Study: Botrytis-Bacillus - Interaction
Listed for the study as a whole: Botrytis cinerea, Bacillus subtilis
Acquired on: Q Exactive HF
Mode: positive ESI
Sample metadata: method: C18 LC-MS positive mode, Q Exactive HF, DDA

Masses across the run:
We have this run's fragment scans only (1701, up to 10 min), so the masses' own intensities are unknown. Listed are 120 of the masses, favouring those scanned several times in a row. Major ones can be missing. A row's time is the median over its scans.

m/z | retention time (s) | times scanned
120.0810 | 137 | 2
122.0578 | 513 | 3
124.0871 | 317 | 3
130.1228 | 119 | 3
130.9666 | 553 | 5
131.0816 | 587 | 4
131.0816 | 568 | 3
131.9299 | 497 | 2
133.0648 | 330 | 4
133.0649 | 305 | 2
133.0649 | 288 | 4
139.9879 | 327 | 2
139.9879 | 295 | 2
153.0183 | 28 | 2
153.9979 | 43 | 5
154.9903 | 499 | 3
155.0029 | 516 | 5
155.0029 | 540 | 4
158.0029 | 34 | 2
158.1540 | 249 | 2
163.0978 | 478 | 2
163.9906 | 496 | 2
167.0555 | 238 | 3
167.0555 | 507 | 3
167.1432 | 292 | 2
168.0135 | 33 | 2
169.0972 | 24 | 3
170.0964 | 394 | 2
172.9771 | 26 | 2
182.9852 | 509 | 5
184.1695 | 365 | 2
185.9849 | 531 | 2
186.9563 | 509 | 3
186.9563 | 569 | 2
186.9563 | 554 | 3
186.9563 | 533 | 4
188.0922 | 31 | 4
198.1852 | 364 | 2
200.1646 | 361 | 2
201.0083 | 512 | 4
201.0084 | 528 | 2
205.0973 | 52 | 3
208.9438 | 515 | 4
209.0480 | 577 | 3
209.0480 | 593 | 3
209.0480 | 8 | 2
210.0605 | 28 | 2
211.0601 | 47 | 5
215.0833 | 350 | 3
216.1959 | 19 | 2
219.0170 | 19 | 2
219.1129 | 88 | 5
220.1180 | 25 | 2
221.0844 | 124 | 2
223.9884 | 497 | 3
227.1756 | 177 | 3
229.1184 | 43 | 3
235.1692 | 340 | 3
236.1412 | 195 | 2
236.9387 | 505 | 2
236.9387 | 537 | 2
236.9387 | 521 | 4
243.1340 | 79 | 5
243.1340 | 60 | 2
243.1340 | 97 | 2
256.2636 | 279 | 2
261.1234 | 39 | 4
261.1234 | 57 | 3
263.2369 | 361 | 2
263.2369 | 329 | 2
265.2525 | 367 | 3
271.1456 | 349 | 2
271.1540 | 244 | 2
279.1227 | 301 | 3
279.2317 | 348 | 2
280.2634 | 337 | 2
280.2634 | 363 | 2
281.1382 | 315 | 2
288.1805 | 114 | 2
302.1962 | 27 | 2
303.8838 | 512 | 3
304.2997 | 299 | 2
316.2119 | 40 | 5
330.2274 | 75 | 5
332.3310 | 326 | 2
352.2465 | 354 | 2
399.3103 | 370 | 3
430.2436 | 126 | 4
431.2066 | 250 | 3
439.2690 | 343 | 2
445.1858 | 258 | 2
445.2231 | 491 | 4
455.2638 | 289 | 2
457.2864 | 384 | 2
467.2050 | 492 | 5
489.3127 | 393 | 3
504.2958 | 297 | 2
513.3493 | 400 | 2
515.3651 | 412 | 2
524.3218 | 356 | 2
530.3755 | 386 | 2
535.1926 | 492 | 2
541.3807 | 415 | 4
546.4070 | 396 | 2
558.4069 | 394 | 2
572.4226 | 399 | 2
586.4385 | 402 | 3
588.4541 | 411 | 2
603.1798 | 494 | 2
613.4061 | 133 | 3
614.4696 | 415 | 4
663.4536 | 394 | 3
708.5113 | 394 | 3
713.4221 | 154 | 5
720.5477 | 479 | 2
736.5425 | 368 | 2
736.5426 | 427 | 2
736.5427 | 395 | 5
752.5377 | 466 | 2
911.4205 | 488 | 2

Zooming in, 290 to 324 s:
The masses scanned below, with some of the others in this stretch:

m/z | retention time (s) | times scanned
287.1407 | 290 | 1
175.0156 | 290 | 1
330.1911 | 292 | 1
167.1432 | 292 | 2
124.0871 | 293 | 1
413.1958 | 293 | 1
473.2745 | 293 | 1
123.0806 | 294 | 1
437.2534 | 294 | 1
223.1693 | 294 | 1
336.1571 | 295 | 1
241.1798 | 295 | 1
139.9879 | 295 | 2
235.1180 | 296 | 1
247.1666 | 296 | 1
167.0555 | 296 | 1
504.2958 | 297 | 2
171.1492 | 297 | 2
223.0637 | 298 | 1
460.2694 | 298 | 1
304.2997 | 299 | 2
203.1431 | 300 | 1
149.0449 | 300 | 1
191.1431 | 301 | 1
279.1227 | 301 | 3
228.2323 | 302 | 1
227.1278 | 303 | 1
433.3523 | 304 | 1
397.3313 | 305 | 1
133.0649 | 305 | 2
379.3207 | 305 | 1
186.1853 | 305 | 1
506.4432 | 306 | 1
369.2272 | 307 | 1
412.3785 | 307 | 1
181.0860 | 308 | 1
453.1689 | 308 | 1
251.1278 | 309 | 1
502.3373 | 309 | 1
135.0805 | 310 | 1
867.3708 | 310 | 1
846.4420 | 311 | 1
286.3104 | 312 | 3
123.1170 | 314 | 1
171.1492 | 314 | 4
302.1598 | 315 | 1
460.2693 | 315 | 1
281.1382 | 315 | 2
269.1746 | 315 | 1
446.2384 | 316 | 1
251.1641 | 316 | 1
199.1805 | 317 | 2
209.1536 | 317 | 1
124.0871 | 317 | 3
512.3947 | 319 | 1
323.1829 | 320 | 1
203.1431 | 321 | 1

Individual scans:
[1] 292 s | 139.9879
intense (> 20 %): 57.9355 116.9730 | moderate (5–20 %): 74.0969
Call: Likely inorganic or metal-containing ion. A better scan would help confirm this.

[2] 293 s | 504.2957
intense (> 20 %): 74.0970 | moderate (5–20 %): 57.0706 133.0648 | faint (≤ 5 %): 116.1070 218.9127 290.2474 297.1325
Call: Candidate ion formulas, none certain: C28H42NO7+, score 0.35. By mass alone: 133.0648 C9H9O+, 74.0970 C4H12N+.

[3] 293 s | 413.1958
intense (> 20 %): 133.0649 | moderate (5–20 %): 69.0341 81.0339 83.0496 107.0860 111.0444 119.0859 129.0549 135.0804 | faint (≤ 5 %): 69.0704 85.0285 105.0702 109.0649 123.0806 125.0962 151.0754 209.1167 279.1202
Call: Best ion formula, uncertain: C24H29O6+.
Annotated peaks: 69.0341 = C4H5O+ | 81.0339 = C5H5O+ | 83.0496 = C5H7O+ | 107.0860 = C8H11+ | 111.0444 = C6H7O2+ | 119.0859 = C9H11+ | 129.0549 = C6H9O3+ | 133.0649 = C9H9O+ | 135.0804 = C9H11O+

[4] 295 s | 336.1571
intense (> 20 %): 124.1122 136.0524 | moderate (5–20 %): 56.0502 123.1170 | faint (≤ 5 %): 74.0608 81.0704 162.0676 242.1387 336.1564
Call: Best ion formula, uncertain: C15H27ClNO5+.
Annotated peaks: 56.0502 = C3H6N+ | 123.1170 = C9H15+ | 124.1122 = C8H14N+ | 136.0524 = C5H11ClNO+ | 162.0676 = C7H13ClNO+ loss of C8H14O4 | 242.1387 = C12H20NO4+ loss of C3H7ClO | 336.1564 = precursor
Chance of each structure for C15H26ClNO5 [M+H]+: 15% CC1(C)CC(OC(=O)CCC(=O)O)CC(C)(C)N1OCCCl (in silico) | 85% not listed

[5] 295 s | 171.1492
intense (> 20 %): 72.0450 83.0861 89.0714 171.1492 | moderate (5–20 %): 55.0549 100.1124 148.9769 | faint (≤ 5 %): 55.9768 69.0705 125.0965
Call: C9H19N2O+; most likely C9H18N2O as [M+H]+. No structure assigned.
Annotated peaks: 55.0549 = C4H7+ loss of C5H12N2O | 72.0450 = C3H6NO+ loss of C6H13N | 83.0861 = C6H11+ loss of C3H8N2O | 89.0714 = C3H9N2O+ loss of C6H10 | 100.1124 = C6H14N+ loss of C3H5NO | 171.1492 = precursor
Chance of each structure for C9H18N2O [M+H]+: 28% 3-Cyclohexyl-1,1-dimethylurea, CN(C)C(=O)NC1CCCCC1 | 72% not listed

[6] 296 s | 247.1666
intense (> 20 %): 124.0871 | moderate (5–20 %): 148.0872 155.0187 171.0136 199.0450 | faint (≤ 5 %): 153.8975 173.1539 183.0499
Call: The ion is C12H19N6+. A better scan would help confirm this.
Annotated peaks: 124.0871 = C6H10N3+ loss of C6H9N3 | 148.0872 = C8H10N3+ loss of C4H9N3

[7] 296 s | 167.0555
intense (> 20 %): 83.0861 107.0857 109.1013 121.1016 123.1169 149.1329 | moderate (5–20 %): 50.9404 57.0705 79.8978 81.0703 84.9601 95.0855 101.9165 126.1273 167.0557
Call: Best ion formula, uncertain: C5H11O6+. Possibly formed in the source. Much of the strong signal is not assigned to this ion.

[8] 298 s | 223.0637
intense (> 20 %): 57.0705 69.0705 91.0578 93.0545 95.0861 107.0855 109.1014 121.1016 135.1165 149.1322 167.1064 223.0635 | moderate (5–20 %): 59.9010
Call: By mass alone: 107.0855 C8H11+, 95.0861 C7H11+, 93.0545 C3H9O3+, 69.0705 C5H9+, 57.0705 C4H9+.

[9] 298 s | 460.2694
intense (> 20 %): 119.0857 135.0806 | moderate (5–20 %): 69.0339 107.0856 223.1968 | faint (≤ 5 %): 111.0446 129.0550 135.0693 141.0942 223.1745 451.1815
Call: Best ion formula, uncertain: C26H38NO6+. A better scan would help confirm this.
Annotated peaks: 69.0339 = C4H5O+ | 107.0856 = C8H11+ | 119.0857 = C9H11+ | 135.0806 = C9H11O+

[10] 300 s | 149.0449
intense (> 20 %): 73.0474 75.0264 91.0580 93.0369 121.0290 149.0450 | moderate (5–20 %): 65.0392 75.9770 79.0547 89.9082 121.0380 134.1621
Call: By mass alone: 79.0547 C6H7+.

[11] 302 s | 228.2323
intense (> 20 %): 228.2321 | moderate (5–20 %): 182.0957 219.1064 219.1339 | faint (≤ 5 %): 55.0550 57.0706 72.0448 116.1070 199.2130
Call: The ion is C14H30NO+. A better scan would help confirm this.

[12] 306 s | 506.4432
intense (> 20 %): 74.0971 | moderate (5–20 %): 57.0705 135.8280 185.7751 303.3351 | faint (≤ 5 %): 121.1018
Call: By mass alone: 74.0971 C4H12N+, 57.0705 C4H9+.

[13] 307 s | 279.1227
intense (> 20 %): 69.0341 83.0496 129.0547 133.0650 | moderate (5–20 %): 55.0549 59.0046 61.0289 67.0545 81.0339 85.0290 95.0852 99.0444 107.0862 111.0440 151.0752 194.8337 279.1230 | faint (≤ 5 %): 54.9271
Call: The ion is C15H19O5+.
Annotated peaks: 55.0549 = C4H7+ | 61.0289 = C2H5O2+ | 67.0545 = C5H7+ | 69.0341 = C4H5O+ | 81.0339 = C5H5O+ loss of C10H14O4 | 83.0496 = C5H7O+ loss of C10H12O4 | 85.0290 = C4H5O2+ loss of C11H14O3 | 95.0852 = C7H11+ loss of C8H8O5 | 99.0444 = C5H7O2+ loss of C10H12O3 | 107.0862 = C8H11+ loss of C7H8O5 | 111.0440 = C6H7O2+ loss of C9H12O3 | 129.0547 = C6H9O3+ loss of C9H10O2 | 133.0650 = C9H9O+ loss of C6H10O4 | 151.0752 = C9H11O2+ loss of C6H8O3 | 279.1230 = precursor

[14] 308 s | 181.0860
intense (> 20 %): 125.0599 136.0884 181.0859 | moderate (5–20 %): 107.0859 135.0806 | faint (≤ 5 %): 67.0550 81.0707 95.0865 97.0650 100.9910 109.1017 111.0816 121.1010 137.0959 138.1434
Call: The ion is C10H13O3+.
Annotated peaks: 67.0550 = C5H7+ loss of C5H6O3 | 81.0707 = C6H9+ loss of C4H4O3 | 95.0865 = C7H11+ loss of C3H2O3 | 97.0650 = C6H9O+ loss of C4H4O2 | 107.0859 = C8H11+ loss of C2H2O3 | 109.1017 = C8H13+ loss of C2O3 | 111.0816 = C7H11O+ loss of C3H2O2 | 125.0599 = C7H9O2+ loss of C3H4O | 135.0806 = C9H11O+ loss of CH2O2 | 136.0884 = C9H12O+• | 137.0959 = C9H13O+ loss of CO2 | 181.0859 = precursor

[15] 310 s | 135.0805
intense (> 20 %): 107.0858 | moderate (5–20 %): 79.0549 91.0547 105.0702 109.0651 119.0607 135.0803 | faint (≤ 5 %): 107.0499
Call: The ion is C9H11O+.
Annotated peaks: 79.0549 = C6H7+ loss of C3H4O | 91.0547 = C7H7+ loss of C2H4O | 105.0702 = C8H9+ loss of CH2O | 107.0858 = C8H11+ loss of CO | 109.0651 = C7H9O+ loss of C2H2 | 135.0803 = precursor

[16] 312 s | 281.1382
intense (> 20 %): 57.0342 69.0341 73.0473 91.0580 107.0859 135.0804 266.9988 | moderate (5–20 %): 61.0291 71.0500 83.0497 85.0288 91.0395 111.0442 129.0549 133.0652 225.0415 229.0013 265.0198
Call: The ion is C15H21O5+.
Annotated peaks: 57.0342 = C3H5O+ | 61.0291 = C2H5O2+ | 69.0341 = C4H5O+ | 71.0500 = C4H7O+ | 83.0497 = C5H7O+ loss of C10H14O4 | 85.0288 = C4H5O2+ loss of C11H16O3 | 91.0395 = C3H7O3+ loss of C12H14O2 | 107.0859 = C8H11+ loss of C7H10O5 | 111.0442 = C6H7O2+ loss of C9H14O3 | 129.0549 = C6H9O3+ loss of C9H12O2 | 133.0652 = C9H9O+ loss of C6H12O4 | 135.0804 = C9H11O+ loss of C6H10O4
Chance of each structure: 8% Cc1ccc(C2OC(CO)C(O)C(C(O)CO)O2)cc1C as [M+H-H2O]+ | 4% Cc1ccc(C2OCC3OCC(O)C(O)C3O2)cc1C as [M+H]+ (in silico) | 88% not listed

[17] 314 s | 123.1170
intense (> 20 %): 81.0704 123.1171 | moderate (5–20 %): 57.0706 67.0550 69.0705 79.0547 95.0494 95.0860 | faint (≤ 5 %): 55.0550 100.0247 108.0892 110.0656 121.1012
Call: The ion is C9H15+.
Annotated peaks: 57.0706 = C4H9+ loss of C5H6 | 67.0550 = C5H7+ loss of C4H8 | 69.0705 = C5H9+ loss of C4H6 | 79.0547 = C6H7+ loss of C3H8 | 81.0704 = C6H9+ loss of C3H6 | 95.0860 = C7H11+ loss of C2H4 | 123.1171 = precursor

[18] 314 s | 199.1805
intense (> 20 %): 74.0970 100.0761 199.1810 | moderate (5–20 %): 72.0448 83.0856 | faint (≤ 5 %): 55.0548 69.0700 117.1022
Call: C11H23N2O+; most likely C11H22N2O as [M+H]+. No structure assigned.
Annotated peaks: 72.0448 = C3H6NO+ loss of C8H17N | 74.0970 = C4H12N+ loss of C7H11NO | 83.0856 = C6H11+ loss of C5H12N2O | 100.0761 = C5H10NO+ loss of C6H13N | 199.1810 = precursor
Chance of each structure for C11H22N2O [M+H]+: 20% 3-cyclohexyl-1,1-diethylurea, CCN(CC)C(=O)NC1CCCCC1 | 80% not listed

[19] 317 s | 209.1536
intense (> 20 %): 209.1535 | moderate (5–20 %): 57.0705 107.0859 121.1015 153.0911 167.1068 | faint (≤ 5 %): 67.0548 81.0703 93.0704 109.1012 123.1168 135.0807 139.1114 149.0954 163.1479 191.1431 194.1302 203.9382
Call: The ion is C13H21O2+.
Annotated peaks: 57.0705 = C4H9+ loss of C9H12O2 | 67.0548 = C5H7+ loss of C8H14O2 | 81.0703 = C6H9+ loss of C7H12O2 | 93.0704 = C7H9+ loss of C6H12O2 | 107.0859 = C8H11+ loss of C5H10O2 | 109.1012 = C8H13+ loss of C5H8O2 | 121.1015 = C9H13+ loss of C4H8O2 | 123.1168 = C9H15+ loss of C4H6O2 | 135.0807 = C9H11O+ loss of C4H10O | 139.1114 = C9H15O+ loss of C4H6O | 153.0911 = C9H13O2+ loss of C4H8 | 163.1479 = C12H19+ loss of CH2O2 | 167.1068 = C10H15O2+ loss of C3H6 | 191.1431 = C13H19O+ loss of H2O | 194.1302 = C12H18O2+• | 209.1535 = precursor

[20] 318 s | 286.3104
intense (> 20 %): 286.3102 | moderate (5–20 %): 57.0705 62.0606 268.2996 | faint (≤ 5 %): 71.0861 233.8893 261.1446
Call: C18H40NO+; most likely C18H39NO as [M+H]+. No structure assigned.
Annotated peaks: 57.0705 = C4H9+ | 62.0606 = C2H8NO+ | 71.0861 = C5H11+ | 286.3102 = precursor

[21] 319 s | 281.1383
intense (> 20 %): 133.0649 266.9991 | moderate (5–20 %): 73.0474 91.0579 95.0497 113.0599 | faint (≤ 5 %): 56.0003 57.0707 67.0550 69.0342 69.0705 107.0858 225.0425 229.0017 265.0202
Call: C15H21O5+; most likely C15H20O5 as [M+H]+. No structure assigned.
Annotated peaks: 95.0497 = C6H7O+ loss of C9H14O4 | 113.0599 = C6H9O2+ loss of C9H12O3 | 133.0649 = C9H9O+ loss of C6H12O4

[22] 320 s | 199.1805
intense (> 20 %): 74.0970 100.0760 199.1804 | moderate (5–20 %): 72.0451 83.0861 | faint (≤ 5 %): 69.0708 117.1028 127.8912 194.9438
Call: C11H23N2O+; most likely C11H22N2O as [M+H]+. No structure assigned.
Annotated peaks: 72.0451 = C3H6NO+ loss of C8H17N | 74.0970 = C4H12N+ loss of C7H11NO | 83.0861 = C6H11+ loss of C5H12N2O | 100.0760 = C5H10NO+ loss of C6H13N | 199.1804 = precursor
Chance of each structure for C11H22N2O [M+H]+: 20% 3-cyclohexyl-1,1-diethylurea, CCN(CC)C(=O)NC1CCCCC1 | 80% not listed

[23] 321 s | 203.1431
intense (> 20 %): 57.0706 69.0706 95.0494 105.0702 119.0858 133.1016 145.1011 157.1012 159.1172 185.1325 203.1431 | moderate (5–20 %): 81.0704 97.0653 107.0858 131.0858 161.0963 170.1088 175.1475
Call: The ion is C14H19O+.
Annotated peaks: 57.0706 = C4H9+ loss of C10H10O | 69.0706 = C5H9+ loss of C9H10O | 81.0704 = C6H9+ loss of C8H10O | 95.0494 = C6H7O+ loss of C8H12 | 97.0653 = C6H9O+ loss of C8H10 | 105.0702 = C8H9+ loss of C6H10O | 107.0858 = C8H11+ loss of C6H8O | 119.0858 = C9H11+ loss of C5H8O | 131.0858 = C10H11+ loss of C4H8O | 133.1016 = C10H13+ loss of C4H6O | 145.1011 = C11H13+ loss of C3H6O | 157.1012 = C12H13+ loss of C2H6O | 159.1172 = C12H15+ loss of C2H4O | 161.0963 = C11H13O+ loss of C3H6 | 170.1088 = C13H14+• | 185.1325 = C14H17+ loss of H2O | 203.1431 = precursor

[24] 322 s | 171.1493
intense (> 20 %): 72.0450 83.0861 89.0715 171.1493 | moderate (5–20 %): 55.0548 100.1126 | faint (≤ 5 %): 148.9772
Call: C9H19N2O+; most likely C9H18N2O as [M+H]+. No structure assigned.
Annotated peaks: 55.0548 = C4H7+ loss of C5H12N2O | 72.0450 = C3H6NO+ loss of C6H13N | 83.0861 = C6H11+ loss of C3H8N2O | 89.0715 = C3H9N2O+ loss of C6H10 | 100.1126 = C6H14N+ loss of C3H5NO | 171.1493 = precursor
Chance of each structure for C9H18N2O [M+H]+: 28% 3-Cyclohexyl-1,1-dimethylurea, CN(C)C(=O)NC1CCCCC1 | 72% not listed

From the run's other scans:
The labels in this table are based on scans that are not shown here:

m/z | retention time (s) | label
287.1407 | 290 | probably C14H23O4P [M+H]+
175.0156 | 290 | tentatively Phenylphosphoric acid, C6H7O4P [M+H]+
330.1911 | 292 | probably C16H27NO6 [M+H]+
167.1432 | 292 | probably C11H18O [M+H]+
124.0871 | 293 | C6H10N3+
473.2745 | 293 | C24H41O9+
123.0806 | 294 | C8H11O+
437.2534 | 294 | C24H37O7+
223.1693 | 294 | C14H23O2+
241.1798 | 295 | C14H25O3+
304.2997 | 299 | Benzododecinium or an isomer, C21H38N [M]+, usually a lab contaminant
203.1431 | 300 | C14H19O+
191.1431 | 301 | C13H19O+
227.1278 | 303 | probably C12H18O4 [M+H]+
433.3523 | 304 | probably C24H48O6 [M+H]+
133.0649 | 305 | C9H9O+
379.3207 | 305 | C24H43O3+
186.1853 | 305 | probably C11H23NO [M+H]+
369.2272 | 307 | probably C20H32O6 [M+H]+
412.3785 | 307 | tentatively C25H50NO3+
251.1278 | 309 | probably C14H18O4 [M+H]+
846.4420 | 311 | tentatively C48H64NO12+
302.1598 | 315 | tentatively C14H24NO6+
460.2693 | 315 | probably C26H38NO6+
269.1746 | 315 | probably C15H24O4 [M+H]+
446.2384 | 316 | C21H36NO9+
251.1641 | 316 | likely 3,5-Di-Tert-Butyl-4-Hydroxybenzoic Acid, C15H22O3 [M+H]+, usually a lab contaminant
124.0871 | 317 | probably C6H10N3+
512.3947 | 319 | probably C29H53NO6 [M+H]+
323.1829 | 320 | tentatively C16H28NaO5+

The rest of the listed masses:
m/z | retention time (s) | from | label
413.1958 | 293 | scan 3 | tentatively C24H29O6+
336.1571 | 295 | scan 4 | tentatively C15H27ClNO5+
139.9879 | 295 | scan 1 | probably an inorganic or metal-containing ion
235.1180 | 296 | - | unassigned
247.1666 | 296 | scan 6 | probably C12H19N6+
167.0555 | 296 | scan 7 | tentatively C5H11O6+ (the spectrum may be mixed)
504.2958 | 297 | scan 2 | unassigned
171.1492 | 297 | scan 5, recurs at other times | probably C9H18N2O [M+H]+ (perhaps background, or a peak's tail)
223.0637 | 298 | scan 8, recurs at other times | unassigned (perhaps background, or a peak's tail)
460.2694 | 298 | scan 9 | tentatively C26H38NO6+
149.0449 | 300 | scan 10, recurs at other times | unassigned (perhaps background, or a peak's tail)
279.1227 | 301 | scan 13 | C15H19O5+
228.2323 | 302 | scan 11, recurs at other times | probably C14H30NO+ (perhaps background, or a peak's tail)
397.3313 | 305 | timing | probably [M+H-2H2O]+ of the molecule that gives 433.3523 (C24H48O6)
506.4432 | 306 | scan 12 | unassigned
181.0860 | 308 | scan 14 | C10H13O3+
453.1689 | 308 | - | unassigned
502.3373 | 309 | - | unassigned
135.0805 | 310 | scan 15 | C9H11O+
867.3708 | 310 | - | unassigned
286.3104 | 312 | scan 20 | probably C18H39NO [M+H]+
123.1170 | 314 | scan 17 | C9H15+
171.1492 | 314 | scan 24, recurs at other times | probably C9H18N2O [M+H]+ (perhaps background, or a peak's tail)
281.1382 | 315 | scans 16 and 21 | probably C15H20O5 [M+H]+
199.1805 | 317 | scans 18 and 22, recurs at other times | probably C11H22N2O [M+H]+ (perhaps background, or a peak's tail)
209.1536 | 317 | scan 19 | C13H21O2+
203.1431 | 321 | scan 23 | C14H19O+

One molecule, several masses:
- At 304 s, 2 masses probably come from one molecule, C24H48O6: 433.3523 [M+H]+ and 397.3313 [M+H-2H2O]+.